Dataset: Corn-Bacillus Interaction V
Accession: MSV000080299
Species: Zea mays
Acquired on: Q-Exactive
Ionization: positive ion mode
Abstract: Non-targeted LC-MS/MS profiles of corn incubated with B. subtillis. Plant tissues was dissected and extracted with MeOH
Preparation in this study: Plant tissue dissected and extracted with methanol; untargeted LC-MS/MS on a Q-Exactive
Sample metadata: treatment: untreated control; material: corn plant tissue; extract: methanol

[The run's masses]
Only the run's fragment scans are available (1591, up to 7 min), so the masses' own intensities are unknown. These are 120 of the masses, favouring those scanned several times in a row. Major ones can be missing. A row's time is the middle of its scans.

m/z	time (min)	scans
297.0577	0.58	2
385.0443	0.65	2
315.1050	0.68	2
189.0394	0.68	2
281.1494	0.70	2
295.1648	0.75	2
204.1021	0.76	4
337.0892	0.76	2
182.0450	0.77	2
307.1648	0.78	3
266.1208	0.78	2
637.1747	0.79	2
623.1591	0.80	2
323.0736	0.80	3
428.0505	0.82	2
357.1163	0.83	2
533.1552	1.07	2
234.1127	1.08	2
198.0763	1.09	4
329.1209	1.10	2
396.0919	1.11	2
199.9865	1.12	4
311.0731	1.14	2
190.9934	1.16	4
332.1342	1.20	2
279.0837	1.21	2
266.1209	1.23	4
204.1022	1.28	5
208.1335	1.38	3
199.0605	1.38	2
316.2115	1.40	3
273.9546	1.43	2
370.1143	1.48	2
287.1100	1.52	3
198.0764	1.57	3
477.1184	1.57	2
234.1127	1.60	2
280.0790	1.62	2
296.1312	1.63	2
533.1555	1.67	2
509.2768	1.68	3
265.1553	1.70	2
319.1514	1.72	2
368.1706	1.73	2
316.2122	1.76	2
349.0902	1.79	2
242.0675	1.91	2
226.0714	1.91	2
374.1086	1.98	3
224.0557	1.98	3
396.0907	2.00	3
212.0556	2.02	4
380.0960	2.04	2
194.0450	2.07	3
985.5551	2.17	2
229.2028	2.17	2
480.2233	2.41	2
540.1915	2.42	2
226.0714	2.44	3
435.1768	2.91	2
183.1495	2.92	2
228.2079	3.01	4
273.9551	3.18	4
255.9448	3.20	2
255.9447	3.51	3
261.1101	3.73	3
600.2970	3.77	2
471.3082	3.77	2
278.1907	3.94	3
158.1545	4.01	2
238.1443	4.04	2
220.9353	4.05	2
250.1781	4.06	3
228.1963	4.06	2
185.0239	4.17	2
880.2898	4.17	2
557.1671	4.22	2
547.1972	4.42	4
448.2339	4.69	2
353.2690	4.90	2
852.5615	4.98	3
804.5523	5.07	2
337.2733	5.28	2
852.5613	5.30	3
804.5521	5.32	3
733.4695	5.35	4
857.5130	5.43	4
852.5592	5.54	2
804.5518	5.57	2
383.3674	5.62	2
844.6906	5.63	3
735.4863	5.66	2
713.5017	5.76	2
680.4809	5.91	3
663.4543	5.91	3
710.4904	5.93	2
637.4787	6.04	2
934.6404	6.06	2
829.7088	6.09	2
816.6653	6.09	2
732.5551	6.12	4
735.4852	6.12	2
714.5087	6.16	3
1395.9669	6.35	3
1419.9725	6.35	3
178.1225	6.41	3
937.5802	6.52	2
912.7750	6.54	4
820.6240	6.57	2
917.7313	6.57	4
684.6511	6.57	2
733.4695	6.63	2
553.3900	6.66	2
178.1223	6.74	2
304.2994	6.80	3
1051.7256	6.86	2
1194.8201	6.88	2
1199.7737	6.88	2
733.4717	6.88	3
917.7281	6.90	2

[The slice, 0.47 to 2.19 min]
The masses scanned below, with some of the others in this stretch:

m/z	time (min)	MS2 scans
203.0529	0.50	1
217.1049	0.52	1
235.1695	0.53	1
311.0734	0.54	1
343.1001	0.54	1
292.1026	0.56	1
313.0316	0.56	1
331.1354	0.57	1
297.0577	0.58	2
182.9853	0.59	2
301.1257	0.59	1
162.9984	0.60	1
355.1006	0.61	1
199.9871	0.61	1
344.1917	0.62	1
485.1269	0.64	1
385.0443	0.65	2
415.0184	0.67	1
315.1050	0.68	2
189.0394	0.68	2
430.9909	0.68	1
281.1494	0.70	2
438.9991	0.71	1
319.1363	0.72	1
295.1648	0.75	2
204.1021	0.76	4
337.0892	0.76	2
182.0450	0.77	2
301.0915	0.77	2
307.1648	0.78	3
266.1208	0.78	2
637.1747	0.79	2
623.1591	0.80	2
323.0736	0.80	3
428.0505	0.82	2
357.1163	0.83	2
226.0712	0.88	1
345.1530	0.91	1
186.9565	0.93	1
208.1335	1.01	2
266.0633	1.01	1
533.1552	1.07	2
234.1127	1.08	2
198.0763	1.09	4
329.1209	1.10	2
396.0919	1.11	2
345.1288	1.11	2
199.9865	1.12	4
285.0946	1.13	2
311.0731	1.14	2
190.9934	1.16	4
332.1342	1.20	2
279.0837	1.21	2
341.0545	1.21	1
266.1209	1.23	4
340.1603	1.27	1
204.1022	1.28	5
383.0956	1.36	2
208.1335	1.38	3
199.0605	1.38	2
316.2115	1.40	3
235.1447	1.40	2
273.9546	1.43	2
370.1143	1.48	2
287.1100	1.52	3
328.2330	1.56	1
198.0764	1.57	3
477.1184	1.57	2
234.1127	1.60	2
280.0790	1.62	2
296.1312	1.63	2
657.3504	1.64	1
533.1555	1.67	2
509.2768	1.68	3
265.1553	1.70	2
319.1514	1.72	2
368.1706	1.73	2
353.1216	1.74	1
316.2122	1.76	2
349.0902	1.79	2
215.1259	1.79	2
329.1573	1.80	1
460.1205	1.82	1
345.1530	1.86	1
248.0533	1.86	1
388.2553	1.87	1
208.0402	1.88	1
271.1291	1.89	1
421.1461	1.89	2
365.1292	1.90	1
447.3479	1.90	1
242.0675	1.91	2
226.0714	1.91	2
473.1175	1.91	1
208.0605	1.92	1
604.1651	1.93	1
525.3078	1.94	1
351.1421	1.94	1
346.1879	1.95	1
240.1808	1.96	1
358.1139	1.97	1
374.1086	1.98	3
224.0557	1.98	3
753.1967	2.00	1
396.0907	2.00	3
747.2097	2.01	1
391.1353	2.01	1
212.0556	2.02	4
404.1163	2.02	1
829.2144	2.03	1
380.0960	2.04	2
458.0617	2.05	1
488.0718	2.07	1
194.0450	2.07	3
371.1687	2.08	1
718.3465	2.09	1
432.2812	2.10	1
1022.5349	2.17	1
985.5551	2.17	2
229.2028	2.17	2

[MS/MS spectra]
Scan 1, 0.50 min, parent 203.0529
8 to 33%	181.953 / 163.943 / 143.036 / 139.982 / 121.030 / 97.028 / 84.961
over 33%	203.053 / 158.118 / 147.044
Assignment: Best ion formula, uncertain: C6H12NaO6+. A better scan would help confirm this. Some main peaks are unassigned, so the spectrum may be mixed.

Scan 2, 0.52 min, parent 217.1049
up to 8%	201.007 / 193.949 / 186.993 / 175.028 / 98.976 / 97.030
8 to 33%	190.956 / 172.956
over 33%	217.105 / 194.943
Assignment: Likely inorganic or metal-containing ion. A better scan would help confirm this. Confidence 0.78.

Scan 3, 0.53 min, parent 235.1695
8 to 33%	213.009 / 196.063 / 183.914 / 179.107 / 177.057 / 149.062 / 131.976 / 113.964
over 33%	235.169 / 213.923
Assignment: Likely formula C15H22O2 ([M+H]+, ion C15H23O2+). Some main peaks are unassigned, so the spectrum may be mixed.

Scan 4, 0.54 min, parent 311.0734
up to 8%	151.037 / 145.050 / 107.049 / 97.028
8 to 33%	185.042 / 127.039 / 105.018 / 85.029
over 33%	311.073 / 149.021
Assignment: Best ion formula, uncertain: C12H16NaO8+. Possibly formed in the source. Confidence 0.51.
Annotated peaks: m/z 85.029 C4H5O2+; m/z 97.028 C5H5O2+; m/z 105.018 C3H5O4+; m/z 107.049 C7H7O+; m/z 127.039 C6H7O3+ (loss of C6H9NaO5); m/z 145.050 C6H9O4+ (loss of C6H7NaO4); m/z 149.021 C6H6NaO3+ (loss of C6H10O5); m/z 151.037 C6H8NaO3+ (loss of C6H8O5); m/z 185.042 C6H10NaO5+ (loss of C6H6O3); m/z 311.073 precursor

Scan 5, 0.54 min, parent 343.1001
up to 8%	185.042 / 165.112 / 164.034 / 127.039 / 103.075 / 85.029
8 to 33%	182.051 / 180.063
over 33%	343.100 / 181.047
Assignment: Best ion formula, uncertain: C13H20NaO9+. Confidence 0.65.
Annotated peaks: m/z 165.112 C7H17O4+ (loss of C6H3NaO5); m/z 181.047 C7H10NaO4+ (loss of C6H10O5); m/z 185.042 C6H10NaO5+ (loss of C7H10O4); m/z 343.100 precursor

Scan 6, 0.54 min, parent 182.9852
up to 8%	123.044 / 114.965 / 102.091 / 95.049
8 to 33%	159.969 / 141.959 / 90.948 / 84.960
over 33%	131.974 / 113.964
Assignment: Likely inorganic or metal-containing ion. Confidence 0.80.

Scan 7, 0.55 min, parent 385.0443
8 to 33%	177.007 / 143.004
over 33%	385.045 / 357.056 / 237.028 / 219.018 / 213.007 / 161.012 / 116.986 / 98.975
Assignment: Likely metal adduct ion. Confidence 0.56.

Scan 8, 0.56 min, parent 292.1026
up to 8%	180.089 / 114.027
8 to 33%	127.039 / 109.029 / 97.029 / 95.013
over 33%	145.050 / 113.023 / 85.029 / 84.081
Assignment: Best ion formula, uncertain: C11H18NO8+. Confidence 0.83.
Annotated peaks: m/z 85.029 C4H5O2+; m/z 95.013 C5H3O2+ (loss of C6H15NO6); m/z 97.029 C5H5O2+ (loss of C6H13NO6); m/z 109.029 C6H5O2+ (loss of C5H13NO6); m/z 113.023 C5H5O3+ (loss of C6H13NO5); m/z 127.039 C6H7O3+ (loss of C5H11NO5); m/z 145.050 C6H9O4+ (loss of C5H9NO4)

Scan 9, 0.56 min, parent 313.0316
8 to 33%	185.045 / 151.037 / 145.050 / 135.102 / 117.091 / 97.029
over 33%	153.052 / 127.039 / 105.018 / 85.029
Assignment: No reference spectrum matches. Formula candidates: C14H10NaO7+, score 0.09. By mass alone: 145.050 C6H9O4+, 127.039 C6H7O3+, 117.091 C6H13O2+, 105.018 C3H5O4+, 97.029 C5H5O2+, 85.029 C4H5O2+.

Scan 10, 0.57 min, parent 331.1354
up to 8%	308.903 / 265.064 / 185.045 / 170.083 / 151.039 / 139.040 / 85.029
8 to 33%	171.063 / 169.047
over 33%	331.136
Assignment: Best ion formula, uncertain: C13H24NaO8+. Confidence 0.51.
Annotated peaks: m/z 85.029 C4H5O2+; m/z 151.039 C8H7O3+; m/z 169.047 C6H10NaO4+ (loss of C7H14O4); m/z 171.063 C6H12NaO4+ (loss of C7H12O4); m/z 331.136 precursor

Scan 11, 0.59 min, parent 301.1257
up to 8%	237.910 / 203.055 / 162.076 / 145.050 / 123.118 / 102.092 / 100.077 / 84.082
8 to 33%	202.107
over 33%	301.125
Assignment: Best ion formula, uncertain: C12H22NaO7+. This ion alone may not settle the call.

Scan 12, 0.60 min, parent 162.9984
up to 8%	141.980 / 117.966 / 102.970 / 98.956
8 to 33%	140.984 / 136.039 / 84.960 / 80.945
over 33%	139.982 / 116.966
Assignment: Likely inorganic or metal-containing ion. Confidence 0.80.

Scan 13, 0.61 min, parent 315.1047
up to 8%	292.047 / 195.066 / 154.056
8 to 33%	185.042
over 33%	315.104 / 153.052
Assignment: Likely formula C12H20O8 ([M+Na]+, ion C12H20NaO8+). A better scan would help confirm this. Confidence 0.71.
Annotated peaks: m/z 153.052 C6H10NaO3+ (loss of C6H10O5); m/z 185.042 C6H10NaO5+ (loss of C6H10O3); m/z 315.104 precursor

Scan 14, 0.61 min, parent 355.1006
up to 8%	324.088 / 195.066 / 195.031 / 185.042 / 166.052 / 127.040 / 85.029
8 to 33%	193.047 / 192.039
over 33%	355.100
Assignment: [M+Na]+ of C14H20O9; a weak lead is Leonuriside A, COc1cc(O)cc(OC)c1OC1OC(CO)C(O)C(O)C1O or something close to it. Confidence 0.52. Class: Organooxygen compounds.
Annotated peaks: m/z 85.029 C4H5O2+; m/z 185.042 C6H10NaO5+ (loss of C8H10O4); m/z 192.039 C8H9NaO4+•; m/z 193.047 C8H10NaO4+ (loss of C6H10O5); m/z 195.066 C10H11O4+ (loss of C4H9NaO5); m/z 355.100 precursor
Ranked candidates for C14H20O9 [M+Na]+: Leonuriside A, COc1cc(O)cc(OC)c1OC1OC(CO)C(O)C(O)C1O: 0.18; Koaburaside, COc1cc(OC2OC(CO)C(O)C(O)C2O)cc(OC)c1O: 0.08; other: 0.74

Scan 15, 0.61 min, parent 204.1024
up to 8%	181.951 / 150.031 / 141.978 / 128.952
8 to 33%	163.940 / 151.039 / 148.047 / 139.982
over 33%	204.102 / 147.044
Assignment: Best ion formula, uncertain: C12H14NO2+. Confidence 0.82.
Annotated peaks: m/z 147.044 C9H7O2+ (loss of C3H7N); m/z 204.102 precursor

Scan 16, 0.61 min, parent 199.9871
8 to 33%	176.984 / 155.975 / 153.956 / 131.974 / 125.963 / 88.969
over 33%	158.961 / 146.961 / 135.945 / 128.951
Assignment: Likely inorganic or metal-containing ion. Confidence 0.80.

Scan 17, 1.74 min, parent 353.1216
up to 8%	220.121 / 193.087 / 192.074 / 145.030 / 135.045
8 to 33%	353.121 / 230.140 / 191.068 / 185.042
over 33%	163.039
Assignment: Likely formula C15H22O8 ([M+Na]+, ion C15H22NaO8+). Confidence 0.97. Class: Organooxygen compounds.
Annotated peaks: m/z 163.039 C9H7O3+; m/z 185.042 C6H10NaO5+ (loss of C9H12O3); m/z 191.068 C9H12NaO3+ (loss of C6H10O5); m/z 353.121 precursor

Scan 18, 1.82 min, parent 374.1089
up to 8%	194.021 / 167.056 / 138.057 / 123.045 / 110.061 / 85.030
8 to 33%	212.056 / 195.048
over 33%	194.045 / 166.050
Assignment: [M+H]+ of C15H19NO10. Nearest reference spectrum DIMBOA + O-Hex, OC1C(OC2Oc3cc(OC)ccc3N(O)C2=O)OC(CO)C(O)C1O; the fit is partial, so an isomer is as likely.
Annotated peaks: m/z 166.050 C8H8NO3+; m/z 194.045 C9H8NO4+ (loss of C6H12O6); m/z 212.056 C9H10NO5+ (loss of C6H10O5)

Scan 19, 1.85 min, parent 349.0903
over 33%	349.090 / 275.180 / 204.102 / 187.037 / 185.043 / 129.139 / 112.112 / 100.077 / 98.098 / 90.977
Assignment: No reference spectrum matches. No formula scored well. Losses from the precursor: C6H10O5 to 187.037. By mass alone: 129.139 C7H17N2+, 112.112 C7H14N+.

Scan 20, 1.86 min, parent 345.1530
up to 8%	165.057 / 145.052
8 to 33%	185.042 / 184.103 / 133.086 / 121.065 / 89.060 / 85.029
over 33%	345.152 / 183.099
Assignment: Likely formula C14H26O8 ([M+Na]+, ion C14H26NaO8+). Confidence 0.71.
Annotated peaks: m/z 85.029 C4H5O2+; m/z 89.060 C4H9O2+; m/z 121.065 C8H9O+; m/z 133.086 C6H13O3+; m/z 183.099 C8H16NaO3+ (loss of C6H10O5); m/z 185.042 C6H10NaO5+ (loss of C8H16O3); m/z 345.152 precursor

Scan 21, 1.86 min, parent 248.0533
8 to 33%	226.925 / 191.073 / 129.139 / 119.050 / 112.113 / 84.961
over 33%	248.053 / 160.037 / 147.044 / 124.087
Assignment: The ion is C10H11NNaO5+. This ion alone may not settle the call.

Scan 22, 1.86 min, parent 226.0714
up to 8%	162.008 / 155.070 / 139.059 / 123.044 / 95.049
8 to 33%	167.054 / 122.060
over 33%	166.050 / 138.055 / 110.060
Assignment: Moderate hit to HDMBOA, O(C)c1ccc2c(c1)OC(O)C(=O)N2OC; C10H11NO5 as [M+H]+. The formula is firmer than the structure.
Annotated peaks: m/z 110.060 C6H8NO+ (loss of C4H4O4); m/z 122.060 C7H8NO+ (loss of C3H4O4); m/z 138.055 C7H8NO2+ (loss of C3H4O3); m/z 155.070 C8H11O3+ (loss of C2HNO2); m/z 166.050 C8H8NO3+ (loss of C2H4O2)

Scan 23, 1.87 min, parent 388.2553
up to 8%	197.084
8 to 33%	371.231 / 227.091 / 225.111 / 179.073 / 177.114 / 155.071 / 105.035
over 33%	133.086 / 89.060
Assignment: Likely Octaethylene glycol, OCCOCCOCCOCCOCCOCCOCCOCCO (C16H34O9, [M+NH4]+). Confidence 0.75.
Annotated peaks: m/z 89.060 C4H9O2+ (*CCOCCO); m/z 133.086 C6H13O3+ (*CCOCCOCCO); m/z 155.071 C8H11O3+; m/z 177.114 C11H15NO+•
Ranked candidates for C16H34O9 [M+NH4]+: Octaethylene glycol, OCCOCCOCCOCCOCCOCCOCCOCCO: 0.75; other: 0.25

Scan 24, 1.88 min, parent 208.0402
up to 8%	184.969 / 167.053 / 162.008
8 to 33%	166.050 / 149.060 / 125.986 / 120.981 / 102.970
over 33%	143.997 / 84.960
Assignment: Probably not a sample metabolite as such: calcium adduct ion, CaC7H10N3O2+. A better scan would help confirm this. Confidence 0.76.

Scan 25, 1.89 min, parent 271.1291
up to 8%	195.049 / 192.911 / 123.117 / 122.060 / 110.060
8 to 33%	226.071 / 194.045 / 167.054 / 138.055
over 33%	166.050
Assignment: Best ion formula, uncertain: C12H19N2O5+. Confidence 0.52.
Annotated peaks: m/z 110.060 C6H8NO+ (loss of C6H11NO4); m/z 138.055 C7H8NO2+ (loss of C5H11NO3); m/z 166.050 C8H8NO3+ (loss of C4H11NO2); m/z 194.045 C9H8NO4+; m/z 226.071 C10H12NO5+ (loss of C2H7N)
Ranked candidates for C12H15NO5 [M+NH4]+: CCOC1Oc2cc(OC)ccc2N(OC)C1=O (in silico): 0.11; other: 0.89

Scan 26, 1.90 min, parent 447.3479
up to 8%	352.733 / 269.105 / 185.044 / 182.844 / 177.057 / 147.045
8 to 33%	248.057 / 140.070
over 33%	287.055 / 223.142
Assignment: Best ion formula, uncertain: C28H47O4+. A better scan would help confirm this. Some main peaks are unassigned, so the spectrum may be mixed.

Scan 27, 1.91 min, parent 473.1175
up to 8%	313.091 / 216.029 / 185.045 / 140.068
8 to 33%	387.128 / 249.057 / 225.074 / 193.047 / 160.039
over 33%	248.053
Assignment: Elutes with scan 22, and together they fit one molecule, C10H11NO5, as [M+H]+ there and [2M+Na]+ here. The ion is then C20H22N2NaO10+.
Annotated peaks: m/z 140.068 C5H11NNaO2+; m/z 160.039 C9H6NO2+; m/z 193.047 C8H10NaO4+; m/z 225.074 C9H14NaO5+; m/z 248.053 C10H11NNaO5+

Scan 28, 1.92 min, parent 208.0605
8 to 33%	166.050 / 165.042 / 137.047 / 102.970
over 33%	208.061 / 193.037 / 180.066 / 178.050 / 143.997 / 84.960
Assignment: Probably not a sample metabolite as such: calcium adduct ion, CaC4H14N3O4+. Confidence 0.82.

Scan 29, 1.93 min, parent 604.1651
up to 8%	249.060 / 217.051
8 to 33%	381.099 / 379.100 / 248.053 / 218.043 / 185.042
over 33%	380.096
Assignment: Likely formula C26H31NO14 ([M+Na]+, ion C26H31NNaO14+). Confidence 0.75.
Annotated peaks: m/z 185.042 C6H10NaO5+; m/z 218.043 C9H9NNaO4+; m/z 248.053 C10H11NNaO5+; m/z 379.100 C16H20NaO9+; m/z 380.096 C15H19NNaO9+

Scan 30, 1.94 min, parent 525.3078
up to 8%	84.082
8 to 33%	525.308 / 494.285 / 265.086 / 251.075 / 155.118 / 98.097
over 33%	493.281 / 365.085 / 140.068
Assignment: The ion is C29H41N4O5+. A better scan would help confirm this.

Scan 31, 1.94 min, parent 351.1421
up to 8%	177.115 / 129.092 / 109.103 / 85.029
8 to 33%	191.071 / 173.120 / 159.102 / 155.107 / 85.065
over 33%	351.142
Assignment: Best ion formula, uncertain: C16H24NaO7+. Confidence 0.64.
Annotated peaks: m/z 85.029 C4H5O2+; m/z 85.065 C5H9O+; m/z 129.092 C7H13O2+; m/z 155.107 C9H15O2+ (loss of C7H9NaO5); m/z 159.102 C8H15O3+ (loss of C8H9NaO4); m/z 191.071 C11H11O3+; m/z 351.142 precursor

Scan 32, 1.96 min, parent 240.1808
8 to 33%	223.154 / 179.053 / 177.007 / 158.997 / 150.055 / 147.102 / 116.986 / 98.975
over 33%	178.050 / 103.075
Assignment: [M+NH4]+ of C10H22O5: Tetraglyme, COCCOCCOCCOCCOC. Some main peaks are unassigned, so the spectrum may be mixed.

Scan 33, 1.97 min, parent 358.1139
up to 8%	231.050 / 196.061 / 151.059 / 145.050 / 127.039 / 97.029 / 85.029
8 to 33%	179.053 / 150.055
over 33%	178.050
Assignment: Likely HMBOA + O-Hex, COc1ccc2c(c1)OC(OC1OC(CO)C(O)C(O)C1O)C(=O)N2 or a close isomer (C15H19NO9, [M+H]+). Confidence 0.75.
Annotated peaks: m/z 150.055 C8H8NO2+; m/z 178.050 C9H8NO3+ (loss of C6H12O6); m/z 196.061 C9H10NO4+ (loss of C6H10O5)

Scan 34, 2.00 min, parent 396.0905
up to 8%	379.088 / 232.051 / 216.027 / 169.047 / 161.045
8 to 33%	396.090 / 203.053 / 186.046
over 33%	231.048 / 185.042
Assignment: Elutes with scan 18, and the two masses fit one molecule, C15H19NO10, as [M+H]+ there and [M+Na]+ here. Likely DIMBOA + O-Hex, COc1ccc2c(c1)OC(OC1OC(CO)C(O)C(O)C1O)C(=O)N2O or a close isomer (C15H19NO10, [M+Na]+). Confidence 0.86.
Annotated peaks: m/z 185.042 C6H10NaO5+; m/z 203.053 C6H12NaO6+ (loss of C9H7NO4); m/z 231.048 C7H12NaO7+ (loss of C8H7NO3); m/z 396.090 precursor

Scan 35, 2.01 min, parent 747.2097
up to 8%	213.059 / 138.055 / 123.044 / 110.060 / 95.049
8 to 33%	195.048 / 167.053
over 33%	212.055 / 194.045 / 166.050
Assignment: Comes out with scan 18, and the two masses fit one molecule, C15H19NO10, as [M+H]+ there and [2M+H]+ here. So this ion is probably C30H39N2O20+.
Annotated peaks: m/z 110.060 C6H8NO+; m/z 138.055 C7H8NO2+; m/z 166.050 C8H8NO3+; m/z 194.045 C9H8NO4+; m/z 212.055 C9H10NO5+

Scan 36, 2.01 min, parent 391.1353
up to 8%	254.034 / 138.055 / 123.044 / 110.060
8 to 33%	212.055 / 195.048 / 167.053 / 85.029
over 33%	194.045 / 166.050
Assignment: Comes out with scan 34, and the two masses fit one molecule, C15H19NO10, as [M+Na]+ there and [M+NH4]+ here. [M+NH4]+ of C15H19NO10: DIMBOA + O-Hex, COc1ccc2c(c1)OC(OC1OC(CO)C(O)C(O)C1O)C(=O)N2O, or an isomer much like it. Confidence 0.90.
Annotated peaks: m/z 85.029 C4H5O2+; m/z 110.060 C6H8NO+; m/z 123.044 C7H7O2+; m/z 138.055 C7H8NO2+; m/z 166.050 C8H8NO3+; m/z 194.045 C9H8NO4+ (loss of C6H15NO6); m/z 212.055 C9H10NO5+ (loss of C6H13NO5)

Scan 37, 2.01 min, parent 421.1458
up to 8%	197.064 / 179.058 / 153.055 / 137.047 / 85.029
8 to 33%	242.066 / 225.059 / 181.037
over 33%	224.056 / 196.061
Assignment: Likely COc1ccc2c(c1OC)OC(OC1OC(CO)C(O)C(O)C1O)C(=O)N2O or a close isomer (C16H21NO11, [M+NH4]+). Confidence 0.72. Class: Organooxygen compounds.
Annotated peaks: m/z 153.055 C8H9O3+; m/z 181.037 C8H7NO4+•; m/z 196.061 C9H10NO4+; m/z 224.056 C10H10NO5+ (loss of C6H15NO6); m/z 242.066 C10H12NO6+ (loss of C6H13NO5)

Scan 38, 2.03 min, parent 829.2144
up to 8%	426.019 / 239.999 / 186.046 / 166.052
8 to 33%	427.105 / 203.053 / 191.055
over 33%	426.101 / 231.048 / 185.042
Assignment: Best ion formula, uncertain: C32H42N2NaO22+. Confidence 0.54. Class: Organooxygen compounds.
Annotated peaks: m/z 185.042 C6H10NaO5+; m/z 191.055 C7H11O6+; m/z 203.053 C6H12NaO6+; m/z 231.048 C7H12NaO7+; m/z 426.101 C16H21NNaO11+

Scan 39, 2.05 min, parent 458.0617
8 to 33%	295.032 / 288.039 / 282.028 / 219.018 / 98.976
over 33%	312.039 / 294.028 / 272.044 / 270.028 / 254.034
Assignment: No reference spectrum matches. No formula scored well.

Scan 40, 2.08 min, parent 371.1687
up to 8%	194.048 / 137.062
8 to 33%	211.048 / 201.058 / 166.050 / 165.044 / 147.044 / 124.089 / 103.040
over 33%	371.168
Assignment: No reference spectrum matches. No formula scored well.

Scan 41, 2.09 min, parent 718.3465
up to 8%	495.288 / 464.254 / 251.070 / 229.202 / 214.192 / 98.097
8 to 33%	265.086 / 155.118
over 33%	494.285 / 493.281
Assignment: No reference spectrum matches. Formula candidates: C39H52N5O4S2+, score 0.25. By mass alone: 155.118 C8H15N2O+, 98.097 C6H12N+.

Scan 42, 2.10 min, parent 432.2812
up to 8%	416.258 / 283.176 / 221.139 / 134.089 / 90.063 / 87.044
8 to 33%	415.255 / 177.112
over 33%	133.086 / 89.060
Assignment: Likely Nonaethylene glycol, OCCOCCOCCOCCOCCOCCOCCOCCOCCO (C18H38O10, [M+NH4]+). Confidence 0.88.
Annotated peaks: m/z 87.044 C4H7O2+; m/z 89.060 C4H9O2+ (*CCOCCO); m/z 133.086 C6H13O3+ (*CCOCCOCCO); m/z 177.112 C8H17O4+ (*CCOCCOCCOCCO); m/z 221.139 C10H21O5+ (*CCOCCOCCOCCOCCO); m/z 415.255 C18H39O10+ (loss of NH3)
Ranked candidates for C18H38O10 [M+NH4]+: Nonaethylene glycol, OCCOCCOCCOCCOCCOCCOCCOCCOCCO: 0.88; other: 0.12

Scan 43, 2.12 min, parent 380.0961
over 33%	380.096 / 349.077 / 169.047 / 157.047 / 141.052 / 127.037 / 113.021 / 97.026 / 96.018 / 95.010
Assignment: Appears at about the same time as scan 33, and together they fit one molecule, C15H19NO9, as [M+H]+ there and [M+Na]+ here. That would make the ion C15H19NNaO9+.
Annotated peaks: m/z 95.010 C3H4NaO2+; m/z 97.026 C3H6NaO2+; m/z 113.021 C3H6NaO3+; m/z 127.037 C4H8NaO3+; m/z 141.052 C5H10NaO3+; m/z 157.047 C5H10NaO4+; m/z 169.047 C6H10NaO4+; m/z 349.077 C14H16NNaO8+•; m/z 380.096 precursor
Ranked candidates for C15H19NO9 [M+Na]+: CON1C(=O)C(OC2OC(CO)C(O)C(O)C2O)Oc2ccccc21: 0.45; other: 0.55

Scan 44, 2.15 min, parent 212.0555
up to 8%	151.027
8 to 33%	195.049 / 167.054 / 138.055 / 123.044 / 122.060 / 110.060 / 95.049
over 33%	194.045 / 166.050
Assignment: Likely DIMBOA, COc1ccc2c(c1)OC(O)C(=O)N2O (C9H9NO5, [M+H]+). Confidence 0.79. Class: Benzoxazines.
Annotated peaks: m/z 95.049 C6H7O+ (loss of C3H3NO4); m/z 110.060 C6H8NO+ (loss of C3H2O4); m/z 122.060 C7H8NO+ (loss of C2H2O4); m/z 123.044 C7H7O2+ (loss of C2H3NO3); m/z 138.055 C7H8NO2+ (loss of C2H2O3); m/z 166.050 C8H8NO3+ (loss of CH2O2); m/z 194.045 C9H8NO4+ (loss of H2O)
Ranked candidates for C9H9NO5 [M+H]+: DIMBOA, COc1ccc2c(c1)OC(O)C(=O)N2O: 0.79; other: 0.21

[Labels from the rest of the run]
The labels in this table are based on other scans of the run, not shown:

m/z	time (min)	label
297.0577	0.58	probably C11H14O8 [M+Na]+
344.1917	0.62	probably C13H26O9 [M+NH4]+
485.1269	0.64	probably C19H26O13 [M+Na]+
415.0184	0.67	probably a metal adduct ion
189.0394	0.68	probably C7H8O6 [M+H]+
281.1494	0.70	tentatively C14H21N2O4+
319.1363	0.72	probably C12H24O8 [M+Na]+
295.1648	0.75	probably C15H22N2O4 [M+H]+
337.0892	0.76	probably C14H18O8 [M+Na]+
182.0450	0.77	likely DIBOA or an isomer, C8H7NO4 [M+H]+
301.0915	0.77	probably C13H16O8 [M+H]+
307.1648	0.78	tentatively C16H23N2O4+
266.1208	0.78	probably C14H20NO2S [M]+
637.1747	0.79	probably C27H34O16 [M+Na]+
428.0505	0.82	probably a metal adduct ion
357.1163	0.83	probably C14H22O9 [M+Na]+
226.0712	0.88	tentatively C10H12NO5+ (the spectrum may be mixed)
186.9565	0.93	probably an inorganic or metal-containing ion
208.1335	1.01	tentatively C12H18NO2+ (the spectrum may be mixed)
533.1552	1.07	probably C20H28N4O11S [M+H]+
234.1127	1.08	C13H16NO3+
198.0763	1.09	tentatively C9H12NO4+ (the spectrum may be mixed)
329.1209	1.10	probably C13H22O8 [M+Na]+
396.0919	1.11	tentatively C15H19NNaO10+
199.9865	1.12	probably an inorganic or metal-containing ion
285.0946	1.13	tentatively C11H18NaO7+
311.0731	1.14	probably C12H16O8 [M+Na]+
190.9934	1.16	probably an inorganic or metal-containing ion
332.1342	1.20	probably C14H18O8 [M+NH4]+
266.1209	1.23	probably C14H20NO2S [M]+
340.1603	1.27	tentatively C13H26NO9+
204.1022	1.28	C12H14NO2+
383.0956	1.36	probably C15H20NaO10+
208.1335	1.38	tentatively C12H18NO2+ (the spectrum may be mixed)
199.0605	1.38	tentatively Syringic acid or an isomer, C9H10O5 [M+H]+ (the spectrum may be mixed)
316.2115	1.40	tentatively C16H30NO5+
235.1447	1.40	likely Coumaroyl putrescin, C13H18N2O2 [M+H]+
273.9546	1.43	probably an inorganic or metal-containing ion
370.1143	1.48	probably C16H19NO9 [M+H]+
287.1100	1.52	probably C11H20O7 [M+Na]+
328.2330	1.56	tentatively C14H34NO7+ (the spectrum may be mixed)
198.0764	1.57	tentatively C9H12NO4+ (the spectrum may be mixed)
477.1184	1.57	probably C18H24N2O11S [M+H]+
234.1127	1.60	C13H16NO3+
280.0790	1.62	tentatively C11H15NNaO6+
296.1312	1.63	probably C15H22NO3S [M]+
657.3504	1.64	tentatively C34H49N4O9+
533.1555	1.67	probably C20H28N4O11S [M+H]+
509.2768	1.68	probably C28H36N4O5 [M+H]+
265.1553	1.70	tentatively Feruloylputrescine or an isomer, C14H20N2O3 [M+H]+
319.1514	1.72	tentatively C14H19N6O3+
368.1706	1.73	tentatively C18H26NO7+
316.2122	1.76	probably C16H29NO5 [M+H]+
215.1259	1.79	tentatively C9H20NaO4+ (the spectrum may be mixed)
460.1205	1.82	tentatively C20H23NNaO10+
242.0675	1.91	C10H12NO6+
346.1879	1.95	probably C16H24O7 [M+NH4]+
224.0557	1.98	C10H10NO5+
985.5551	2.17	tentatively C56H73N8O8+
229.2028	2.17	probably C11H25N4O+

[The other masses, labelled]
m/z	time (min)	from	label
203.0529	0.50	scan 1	tentatively C6H12NaO6+ (the spectrum may be mixed)
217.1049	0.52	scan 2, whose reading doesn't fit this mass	unknown
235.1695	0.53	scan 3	probably C15H22O2 [M+H]+ (the spectrum may be mixed)
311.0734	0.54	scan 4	tentatively C12H16NaO8+
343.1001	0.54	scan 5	tentatively C13H20NaO9+
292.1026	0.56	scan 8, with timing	probably [M+NH4]+ of the molecule that gives 297.0577 (C11H14O8)
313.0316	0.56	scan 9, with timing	probably [M+K]+ of the molecule that gives 297.0577 (C11H14O8)
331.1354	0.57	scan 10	tentatively C13H24NaO8+
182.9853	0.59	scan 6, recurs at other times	probably an inorganic or metal-containing ion (perhaps background, or a peak's tail)
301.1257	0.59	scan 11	tentatively C12H22NaO7+
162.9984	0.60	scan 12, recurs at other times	probably an inorganic or metal-containing ion (perhaps background, or a peak's tail)
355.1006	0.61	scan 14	tentatively Leonuriside A or an isomer, C14H20O9 [M+Na]+
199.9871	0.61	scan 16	probably an inorganic or metal-containing ion
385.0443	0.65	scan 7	probably a metal adduct ion
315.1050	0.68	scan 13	probably C12H20O8 [M+Na]+
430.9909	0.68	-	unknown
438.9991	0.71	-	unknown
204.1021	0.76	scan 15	tentatively C12H14NO2+
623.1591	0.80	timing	probably [2M+Na]+ of the molecule that gives 301.0915 (C13H16O8)
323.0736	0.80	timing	probably [M+Na]+ of the molecule that gives 301.0915 (C13H16O8)
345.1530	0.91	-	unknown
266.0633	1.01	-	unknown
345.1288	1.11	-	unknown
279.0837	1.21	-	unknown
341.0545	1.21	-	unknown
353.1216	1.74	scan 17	probably C15H22O8 [M+Na]+
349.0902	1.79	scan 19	unknown
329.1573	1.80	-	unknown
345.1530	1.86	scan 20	probably C14H26O8 [M+Na]+
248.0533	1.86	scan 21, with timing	probably [M+Na]+ of the molecule that gives 226.0714 (tentatively HDMBOA or an isomer)
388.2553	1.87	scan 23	likely Octaethylene glycol, C16H34O9 [M+NH4]+, usually a lab contaminant
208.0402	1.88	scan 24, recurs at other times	probably a calcium adduct ion (perhaps background, or a peak's tail)
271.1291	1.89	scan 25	tentatively C12H19N2O5+
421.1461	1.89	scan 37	likely COc1ccc2c(c1OC)OC(OC1OC(CO)C(O)C(O)C1O)C(=O)N2O or an isomer, C16H21NO11 [M+NH4]+
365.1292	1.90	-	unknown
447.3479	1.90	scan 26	tentatively C28H47O4+ (the spectrum may be mixed)
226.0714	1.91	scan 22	tentatively HDMBOA or an isomer, C10H11NO5 [M+H]+
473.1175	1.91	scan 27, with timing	probably [2M+Na]+ of the molecule that gives 226.0714 (tentatively HDMBOA or an isomer)
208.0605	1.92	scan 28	probably a calcium adduct ion
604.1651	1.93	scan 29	probably C26H31NO14 [M+Na]+
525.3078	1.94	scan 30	probably C29H41N4O5+
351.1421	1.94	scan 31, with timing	probably [M+Na]+ of the molecule that gives 346.1879 (C16H24O7)
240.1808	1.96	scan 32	likely Tetraglyme, C10H22O5 [M+NH4]+ (the spectrum may be mixed), usually a lab contaminant
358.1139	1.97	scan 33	likely HMBOA + O-Hex or an isomer, C15H19NO9 [M+H]+
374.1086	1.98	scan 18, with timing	probably [M+H]+ of the molecule that gives 391.1353 (DIMBOA + O-Hex or an isomer)
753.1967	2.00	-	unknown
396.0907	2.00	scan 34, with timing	probably [M+Na]+ of the molecule that gives 391.1353 (DIMBOA + O-Hex or an isomer)
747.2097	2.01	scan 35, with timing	probably [2M+H]+ of the molecule that gives 391.1353 (DIMBOA + O-Hex or an isomer)
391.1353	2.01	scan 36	DIMBOA + O-Hex or an isomer, C15H19NO10 [M+NH4]+
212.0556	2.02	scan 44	likely DIMBOA, C9H9NO5 [M+H]+
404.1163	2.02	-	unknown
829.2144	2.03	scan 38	tentatively C32H42N2NaO22+
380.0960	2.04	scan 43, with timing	probably [M+Na]+ of the molecule that gives 358.1139 (likely HMBOA + O-Hex or an isomer)
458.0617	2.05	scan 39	unknown
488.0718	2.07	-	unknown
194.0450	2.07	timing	probably [M+H-H2O]+ of the molecule that gives 212.0556 (likely DIMBOA)
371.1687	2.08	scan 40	unknown
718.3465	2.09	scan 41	unknown
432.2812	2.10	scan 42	likely Nonaethylene glycol, C18H38O10 [M+NH4]+, usually a lab contaminant
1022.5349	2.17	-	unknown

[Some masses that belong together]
- At 0.58 min, 3 masses probably come from one molecule, C11H14O8: 297.0577 [M+Na]+, 292.1026 [M+NH4]+ and 313.0316 [M+K]+.
- At 0.77 min, 3 masses probably come from one molecule, C13H16O8: 301.0915 [M+H]+, 323.0736 [M+Na]+ and 623.1591 [2M+Na]+.
- At 1.91 min, 3 masses probably come from one molecule, tentatively HDMBOA or an isomer (C10H11NO5): 226.0714 [M+H]+, 248.0533 [M+Na]+ and 473.1175 [2M+Na]+.
- At 1.95 min, 2 masses probably come from one molecule, C16H24O7: 346.1879 [M+NH4]+ and 351.1421 [M+Na]+.
- At 1.97 min, 2 masses probably come from one molecule, likely HMBOA + O-Hex or an isomer (C15H19NO9): 358.1139 [M+H]+ and 380.0960 [M+Na]+.
- At 2.01 min, 4 masses probably come from one molecule, DIMBOA + O-Hex or an isomer (C15H19NO10): 391.1353 [M+NH4]+, 374.1086 [M+H]+, 396.0907 [M+Na]+ and 747.2097 [2M+H]+.
- At 2.02 min, 2 masses probably come from one molecule, likely DIMBOA (C9H9NO5): 212.0556 [M+H]+ and 194.0450 [M+H-H2O]+.